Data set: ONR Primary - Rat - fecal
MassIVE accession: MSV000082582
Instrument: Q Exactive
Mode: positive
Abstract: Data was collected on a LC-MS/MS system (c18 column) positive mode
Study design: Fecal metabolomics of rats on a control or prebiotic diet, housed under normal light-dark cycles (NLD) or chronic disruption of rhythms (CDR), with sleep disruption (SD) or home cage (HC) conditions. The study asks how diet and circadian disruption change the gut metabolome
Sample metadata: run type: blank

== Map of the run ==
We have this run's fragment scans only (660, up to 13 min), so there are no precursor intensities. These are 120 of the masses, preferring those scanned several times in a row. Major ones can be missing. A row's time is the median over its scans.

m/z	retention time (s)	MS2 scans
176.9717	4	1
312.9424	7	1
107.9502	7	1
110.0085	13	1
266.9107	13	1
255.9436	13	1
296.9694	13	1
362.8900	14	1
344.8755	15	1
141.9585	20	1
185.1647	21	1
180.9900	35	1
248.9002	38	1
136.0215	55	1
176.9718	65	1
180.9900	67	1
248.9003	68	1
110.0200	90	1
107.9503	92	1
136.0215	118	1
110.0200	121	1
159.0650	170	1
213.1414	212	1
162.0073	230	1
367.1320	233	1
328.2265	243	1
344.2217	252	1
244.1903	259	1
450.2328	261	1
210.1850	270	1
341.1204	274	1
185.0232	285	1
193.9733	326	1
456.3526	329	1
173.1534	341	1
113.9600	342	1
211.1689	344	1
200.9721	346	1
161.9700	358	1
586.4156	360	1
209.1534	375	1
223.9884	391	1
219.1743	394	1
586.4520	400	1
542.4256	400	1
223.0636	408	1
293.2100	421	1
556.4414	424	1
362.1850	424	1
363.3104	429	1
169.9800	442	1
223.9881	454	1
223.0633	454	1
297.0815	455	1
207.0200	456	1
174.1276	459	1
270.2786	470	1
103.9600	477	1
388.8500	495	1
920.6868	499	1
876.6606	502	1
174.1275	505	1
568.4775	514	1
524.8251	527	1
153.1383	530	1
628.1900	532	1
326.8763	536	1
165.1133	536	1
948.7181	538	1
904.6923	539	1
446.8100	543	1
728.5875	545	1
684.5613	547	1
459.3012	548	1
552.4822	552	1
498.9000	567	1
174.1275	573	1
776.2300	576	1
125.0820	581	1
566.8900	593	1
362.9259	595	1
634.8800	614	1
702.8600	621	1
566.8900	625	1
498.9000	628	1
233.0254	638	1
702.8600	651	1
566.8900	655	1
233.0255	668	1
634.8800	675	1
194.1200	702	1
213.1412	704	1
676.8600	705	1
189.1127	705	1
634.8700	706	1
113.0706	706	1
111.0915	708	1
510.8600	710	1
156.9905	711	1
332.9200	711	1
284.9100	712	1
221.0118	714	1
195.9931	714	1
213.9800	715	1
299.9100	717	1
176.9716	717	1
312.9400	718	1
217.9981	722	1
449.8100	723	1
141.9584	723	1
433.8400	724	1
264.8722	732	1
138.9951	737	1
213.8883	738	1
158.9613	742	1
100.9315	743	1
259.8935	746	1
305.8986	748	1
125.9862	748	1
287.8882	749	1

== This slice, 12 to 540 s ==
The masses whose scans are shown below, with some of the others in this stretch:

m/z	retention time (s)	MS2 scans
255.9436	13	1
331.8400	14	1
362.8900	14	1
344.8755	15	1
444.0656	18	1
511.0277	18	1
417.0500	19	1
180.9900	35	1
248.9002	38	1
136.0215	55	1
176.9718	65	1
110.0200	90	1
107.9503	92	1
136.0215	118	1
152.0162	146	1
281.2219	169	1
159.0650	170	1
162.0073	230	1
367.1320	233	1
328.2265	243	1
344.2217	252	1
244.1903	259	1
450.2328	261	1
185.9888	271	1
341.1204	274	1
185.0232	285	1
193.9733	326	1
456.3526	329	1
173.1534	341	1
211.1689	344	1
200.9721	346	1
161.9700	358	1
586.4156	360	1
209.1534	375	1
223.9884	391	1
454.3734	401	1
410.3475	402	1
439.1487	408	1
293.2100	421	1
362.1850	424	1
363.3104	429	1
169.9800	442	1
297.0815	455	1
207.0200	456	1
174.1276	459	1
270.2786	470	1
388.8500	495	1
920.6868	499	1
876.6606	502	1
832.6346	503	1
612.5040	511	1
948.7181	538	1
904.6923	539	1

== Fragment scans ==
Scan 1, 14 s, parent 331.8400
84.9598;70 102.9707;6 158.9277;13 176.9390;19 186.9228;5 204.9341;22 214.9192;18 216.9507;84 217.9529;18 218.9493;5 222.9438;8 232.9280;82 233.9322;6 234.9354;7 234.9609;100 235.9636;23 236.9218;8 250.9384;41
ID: Likely inorganic or metal-containing ion. Confidence 0.80.

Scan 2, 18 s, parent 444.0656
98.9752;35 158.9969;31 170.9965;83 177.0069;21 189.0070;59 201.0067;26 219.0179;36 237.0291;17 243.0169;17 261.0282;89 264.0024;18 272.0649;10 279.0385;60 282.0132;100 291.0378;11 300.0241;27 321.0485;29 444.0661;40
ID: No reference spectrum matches. No formula scored well. Losses from the precursor: C6H10O5 to 282.0132, C6H12O6 to 264.0024.

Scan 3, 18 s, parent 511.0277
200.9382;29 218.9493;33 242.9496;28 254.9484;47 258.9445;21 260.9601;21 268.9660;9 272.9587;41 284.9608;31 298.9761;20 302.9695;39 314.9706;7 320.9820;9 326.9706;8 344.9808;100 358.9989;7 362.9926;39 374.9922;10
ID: Likely inorganic or metal-containing ion. Confidence 0.65.

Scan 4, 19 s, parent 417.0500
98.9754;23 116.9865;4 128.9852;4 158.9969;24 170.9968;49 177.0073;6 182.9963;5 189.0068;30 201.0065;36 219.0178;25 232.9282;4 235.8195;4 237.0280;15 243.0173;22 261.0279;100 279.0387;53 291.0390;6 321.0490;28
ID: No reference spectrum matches. Ranked ion formulas (unconfirmed): C17H13N4O7S+, score 0.23.

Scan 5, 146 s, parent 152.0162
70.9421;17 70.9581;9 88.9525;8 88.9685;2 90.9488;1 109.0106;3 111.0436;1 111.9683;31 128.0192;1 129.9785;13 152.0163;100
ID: Likely inorganic or metal-containing ion. Confidence 0.80.

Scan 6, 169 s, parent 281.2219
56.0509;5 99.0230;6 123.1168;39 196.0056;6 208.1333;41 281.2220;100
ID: C16H29N2O2+; most likely C16H28N2O2 as [M+H]+. No structure assigned. Confidence 0.78.
Annotated peaks:
  123.1168: C9H15+ loss of C7H14N2O2
  208.1333: C12H18NO2+ loss of C4H11N
  281.2220: C16H29N2O2+ (precursor)

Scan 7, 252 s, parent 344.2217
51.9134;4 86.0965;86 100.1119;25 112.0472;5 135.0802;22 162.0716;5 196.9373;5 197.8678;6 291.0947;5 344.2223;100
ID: Best ion formula, uncertain: C21H30NO3+. Confidence 0.84.
Annotated peaks:
  86.0965: C5H12N+
  100.1119: C6H14N+
  135.0802: C9H11O+
  344.2223: C21H30NO3+ (precursor)

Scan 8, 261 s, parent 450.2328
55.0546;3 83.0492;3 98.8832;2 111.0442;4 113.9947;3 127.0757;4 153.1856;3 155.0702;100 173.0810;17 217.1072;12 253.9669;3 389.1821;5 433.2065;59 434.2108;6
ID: [M+NH4]+ of C20H32O10, probably 1,4,7,14,17,20-hexaoxacyclohexacosane-8,13,21,26-tetrone, O=C1CCCCC(=O)OCCOCCOC(=O)CCCCC(=O)OCCOCCO1. Confidence 0.72. Likely class: Carboxylic acids and derivatives.
Possible structures for C20H32O10 [M+NH4]+ (probability):
  1,4,7,14,17,20-hexaoxacyclohexacosane-8,13,21,26-tetrone, O=C1CCCCC(=O)OCCOCCOC(=O)CCCCC(=O)OCCOCCO1: 72%
  none of these: 28%
Annotated peaks:
  155.0702: C8H11O3+
  173.0810: C8H13O4+
  217.1072: C10H17O5+
  389.1821: C18H29O9+ loss of C2H7NO
  433.2065: C20H33O10+ loss of NH3

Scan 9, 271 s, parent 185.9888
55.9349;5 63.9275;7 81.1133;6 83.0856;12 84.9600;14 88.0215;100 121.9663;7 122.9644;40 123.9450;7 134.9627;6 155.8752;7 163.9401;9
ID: Likely inorganic or metal-containing ion. Confidence 0.80.

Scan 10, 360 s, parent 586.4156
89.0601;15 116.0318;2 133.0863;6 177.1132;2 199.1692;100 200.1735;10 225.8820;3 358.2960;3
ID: [M+NH4]+ of C28H56O11, probably CCCCCCCCCC(=O)OCCOCCOCCOCCOCCOCCOCCOCCOCCO. Confidence 0.71. Likely class: Fatty Acyls.
Possible structures for C28H56O11 [M+NH4]+ (probability):
  CCCCCCCCCC(=O)OCCOCCOCCOCCOCCOCCOCCOCCOCCO: 71%
  none of these: 29%
Annotated peaks:
  89.0601: C4H9O2+ from *CCOCCO
  133.0863: C6H13O3+ from *CCOCCOCCO
  199.1692: C12H23O2+ from *CCOC(=O)CCCCCCCCC

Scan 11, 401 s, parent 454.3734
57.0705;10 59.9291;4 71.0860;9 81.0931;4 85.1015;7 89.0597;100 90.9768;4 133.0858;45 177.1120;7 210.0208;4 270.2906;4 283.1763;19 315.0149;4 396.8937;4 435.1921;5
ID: Tentatively CCCCCCCCCCCOCCOCCOCCOCCOCCOCCO or a related isomer (C23H48O7, [M+NH4]+). Confidence 0.65. Likely class: Organooxygen compounds.
Annotated peaks:
  57.0705: C4H9+
  71.0860: C5H11+
  85.1015: C6H13+
  89.0597: C4H9O2+
  133.0858: C6H13O3+
  177.1120: C8H17O4+
  283.1763: C12H27O7+ loss of C11H25N

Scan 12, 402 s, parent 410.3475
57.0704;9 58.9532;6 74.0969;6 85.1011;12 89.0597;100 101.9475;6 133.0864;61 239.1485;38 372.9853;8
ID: Tentatively 2-[2-[2-[2-(2-undecoxyethoxy)ethoxy]ethoxy]ethoxy]ethanol, CCCCCCCCCCCOCCOCCOCCOCCOCCO or a related isomer (C21H44O6, [M+NH4]+). Confidence 0.55. Likely class: Organooxygen compounds.
Annotated peaks:
  57.0704: C4H9+
  85.1011: C6H13+
  239.1485: C10H23O6+ loss of C11H25N

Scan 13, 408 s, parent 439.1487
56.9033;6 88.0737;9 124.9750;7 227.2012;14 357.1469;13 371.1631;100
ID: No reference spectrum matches. Ranked ion formulas (unconfirmed): C19H29NaO8P+, score 0.21.

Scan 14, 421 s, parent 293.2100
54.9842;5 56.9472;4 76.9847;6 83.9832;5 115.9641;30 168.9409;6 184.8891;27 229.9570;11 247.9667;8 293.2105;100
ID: Best ion formula, uncertain: C18H29O3+. A better scan would help confirm this.

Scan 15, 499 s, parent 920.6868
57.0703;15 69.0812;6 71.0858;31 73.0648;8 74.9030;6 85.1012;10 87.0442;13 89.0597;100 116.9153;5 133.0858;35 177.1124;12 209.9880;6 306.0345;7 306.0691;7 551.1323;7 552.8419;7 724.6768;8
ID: [M+NH4]+ of C46H94O16; probably CCCCCCCCCCCCCCCCOCCOCCOCCOCCOCCOCCOCCOCCOCCOCCOCCOCCOCCOCCOCCO or a near isomer. Confidence 0.70.
Annotated peaks:
  57.0703: C4H9+
  71.0858: C5H11+
  73.0648: C4H9O+
  85.1012: C6H13+
  87.0442: C4H7O2+
  89.0597: C4H9O2+
  133.0858: C6H13O3+
  177.1124: C8H17O4+
  209.9880: C4H4NO9+

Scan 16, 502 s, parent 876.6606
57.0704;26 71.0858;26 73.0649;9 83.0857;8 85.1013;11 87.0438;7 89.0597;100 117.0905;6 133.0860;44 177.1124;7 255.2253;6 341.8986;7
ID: Tentatively CCCCCCCCCCCCCCCCOCCOCCOCCOCCOCCOCCOCCOCCOCCOCCOCCOCCOCCOCCO or a related isomer (C44H90O15, [M+NH4]+). Confidence 0.59. Likely class: Organooxygen compounds.
Annotated peaks:
  57.0704: C4H9+
  71.0858: C5H11+
  73.0649: C4H9O+
  83.0857: C6H11+
  85.1013: C6H13+
  87.0438: C4H7O2+
  89.0597: C4H9O2+
  117.0905: C6H13O2+
  133.0860: C6H13O3+
  177.1124: C8H17O4+

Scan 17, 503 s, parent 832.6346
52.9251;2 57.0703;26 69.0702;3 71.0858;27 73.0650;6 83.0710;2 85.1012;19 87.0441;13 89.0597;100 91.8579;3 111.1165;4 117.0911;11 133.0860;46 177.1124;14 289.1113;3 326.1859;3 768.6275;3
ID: C42H90NO14+; most likely C42H86O14 as [M+NH4]+. No structure assigned. Confidence 0.85. Likely class: Organooxygen compounds.
Possible structures for C42H86O14 [M+NH4]+ (probability):
  CCCCCCCCCCCCCCCCOCCOCCOCCOCCOCCOCCOCCOCCOCCOCCOCCOCCOCCO: 46%
  none of these: 54%
Annotated peaks:
  57.0703: C4H9+
  71.0858: C5H11+
  73.0650: C4H9O+
  85.1012: C6H13+
  87.0441: C4H7O2+
  89.0597: C4H9O2+
  117.0911: C6H13O2+
  133.0860: C6H13O3+
  177.1124: C8H17O4+

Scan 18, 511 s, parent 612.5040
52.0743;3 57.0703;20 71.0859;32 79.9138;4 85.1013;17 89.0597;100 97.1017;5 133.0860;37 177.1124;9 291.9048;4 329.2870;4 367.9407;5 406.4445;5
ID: Tentatively CCCCCCCCCCCCCCCCOCCOCCOCCOCCOCCOCCOCCOCCO or a related isomer (C32H66O9, [M+NH4]+). Confidence 0.68. Likely class: Organooxygen compounds.
Annotated peaks:
  57.0703: C4H9+
  71.0859: C5H11+
  85.1013: C6H13+
  97.1017: C7H13+

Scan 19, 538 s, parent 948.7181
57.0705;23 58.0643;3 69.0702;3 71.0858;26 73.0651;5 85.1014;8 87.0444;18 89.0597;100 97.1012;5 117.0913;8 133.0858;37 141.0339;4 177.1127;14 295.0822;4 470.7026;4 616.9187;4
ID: C48H102NO16+; most likely C48H98O16 as [M+NH4]+. No structure assigned. Confidence 0.79. Likely class: Organooxygen compounds.
Possible structures for C48H98O16 [M+NH4]+ (probability):
  CCCCCCCCCCCCCCCCCCOCCOCCOCCOCCOCCOCCOCCOCCOCCOCCOCCOCCOCCOCCOCCO: 48%
  none of these: 52%
Annotated peaks:
  57.0705: C4H9+
  71.0858: C5H11+
  73.0651: C4H9O+
  85.1014: C6H13+
  87.0444: C4H7O2+
  89.0597: C4H9O2+
  97.1012: C7H13+
  117.0913: C6H13O2+
  133.0858: C6H13O3+
  177.1127: C8H17O4+

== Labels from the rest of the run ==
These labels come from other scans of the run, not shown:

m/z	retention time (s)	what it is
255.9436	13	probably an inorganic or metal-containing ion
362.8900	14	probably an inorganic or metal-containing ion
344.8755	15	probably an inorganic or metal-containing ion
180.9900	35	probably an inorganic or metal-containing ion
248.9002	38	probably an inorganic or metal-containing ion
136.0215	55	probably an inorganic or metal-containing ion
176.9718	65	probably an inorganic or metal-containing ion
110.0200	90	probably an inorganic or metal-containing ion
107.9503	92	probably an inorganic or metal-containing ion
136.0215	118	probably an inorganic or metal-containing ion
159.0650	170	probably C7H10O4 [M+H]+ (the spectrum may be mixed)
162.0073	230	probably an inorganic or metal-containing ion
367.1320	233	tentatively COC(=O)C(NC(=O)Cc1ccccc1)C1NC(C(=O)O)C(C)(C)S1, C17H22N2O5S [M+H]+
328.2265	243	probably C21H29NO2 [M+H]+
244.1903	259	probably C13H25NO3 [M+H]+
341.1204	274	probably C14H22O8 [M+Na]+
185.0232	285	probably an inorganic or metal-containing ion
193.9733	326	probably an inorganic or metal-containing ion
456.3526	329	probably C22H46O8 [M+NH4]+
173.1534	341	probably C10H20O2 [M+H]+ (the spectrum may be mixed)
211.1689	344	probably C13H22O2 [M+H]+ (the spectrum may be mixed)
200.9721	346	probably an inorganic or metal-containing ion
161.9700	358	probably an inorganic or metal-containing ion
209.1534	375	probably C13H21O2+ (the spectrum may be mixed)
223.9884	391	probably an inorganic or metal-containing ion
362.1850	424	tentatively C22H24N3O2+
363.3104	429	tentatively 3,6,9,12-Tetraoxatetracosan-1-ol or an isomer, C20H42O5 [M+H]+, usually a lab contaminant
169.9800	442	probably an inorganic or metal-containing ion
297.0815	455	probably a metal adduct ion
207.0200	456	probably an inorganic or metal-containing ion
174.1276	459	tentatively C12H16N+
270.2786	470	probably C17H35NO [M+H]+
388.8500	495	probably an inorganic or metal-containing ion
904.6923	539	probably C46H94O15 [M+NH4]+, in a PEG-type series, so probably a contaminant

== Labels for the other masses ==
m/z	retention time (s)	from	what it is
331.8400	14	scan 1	probably an inorganic or metal-containing ion
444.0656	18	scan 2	unlabelled
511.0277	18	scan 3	probably an inorganic or metal-containing ion
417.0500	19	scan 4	unlabelled
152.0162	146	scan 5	probably an inorganic or metal-containing ion
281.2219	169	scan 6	probably C16H28N2O2 [M+H]+
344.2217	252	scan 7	tentatively C21H30NO3+
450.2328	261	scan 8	likely 1,4,7,14,17,20-hexaoxacyclohexacosane-8,13,21,26-tetrone, C20H32O10 [M+NH4]+, usually a lab contaminant
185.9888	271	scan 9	probably an inorganic or metal-containing ion
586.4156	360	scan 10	likely CCCCCCCCCC(=O)OCCOCCOCCOCCOCCOCCOCCOCCOCCO, C28H56O11 [M+NH4]+, usually a lab contaminant
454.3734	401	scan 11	tentatively CCCCCCCCCCCOCCOCCOCCOCCOCCOCCO or an isomer, C23H48O7 [M+NH4]+, usually a lab contaminant
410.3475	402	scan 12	tentatively 2-[2-[2-[2-(2-undecoxyethoxy)ethoxy]ethoxy]ethoxy]ethanol or an isomer, C21H44O6 [M+NH4]+, usually a lab contaminant
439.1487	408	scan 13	unlabelled
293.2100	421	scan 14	tentatively C18H29O3+
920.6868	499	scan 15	likely CCCCCCCCCCCCCCCCOCCOCCOCCOCCOCCOCCOCCOCCOCCOCCOCCOCCOCCOCCOCCO or an isomer, C46H94O16 [M+NH4]+, usually a lab contaminant
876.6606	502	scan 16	tentatively CCCCCCCCCCCCCCCCOCCOCCOCCOCCOCCOCCOCCOCCOCCOCCOCCOCCOCCOCCO or an isomer, C44H90O15 [M+NH4]+, usually a lab contaminant
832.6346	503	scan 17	probably C42H86O14 [M+NH4]+
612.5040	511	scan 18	tentatively CCCCCCCCCCCCCCCCOCCOCCOCCOCCOCCOCCOCCOCCO or an isomer, C32H66O9 [M+NH4]+, usually a lab contaminant
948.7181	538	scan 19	probably C48H98O16 [M+NH4]+, in a PEG-type series, so probably a contaminant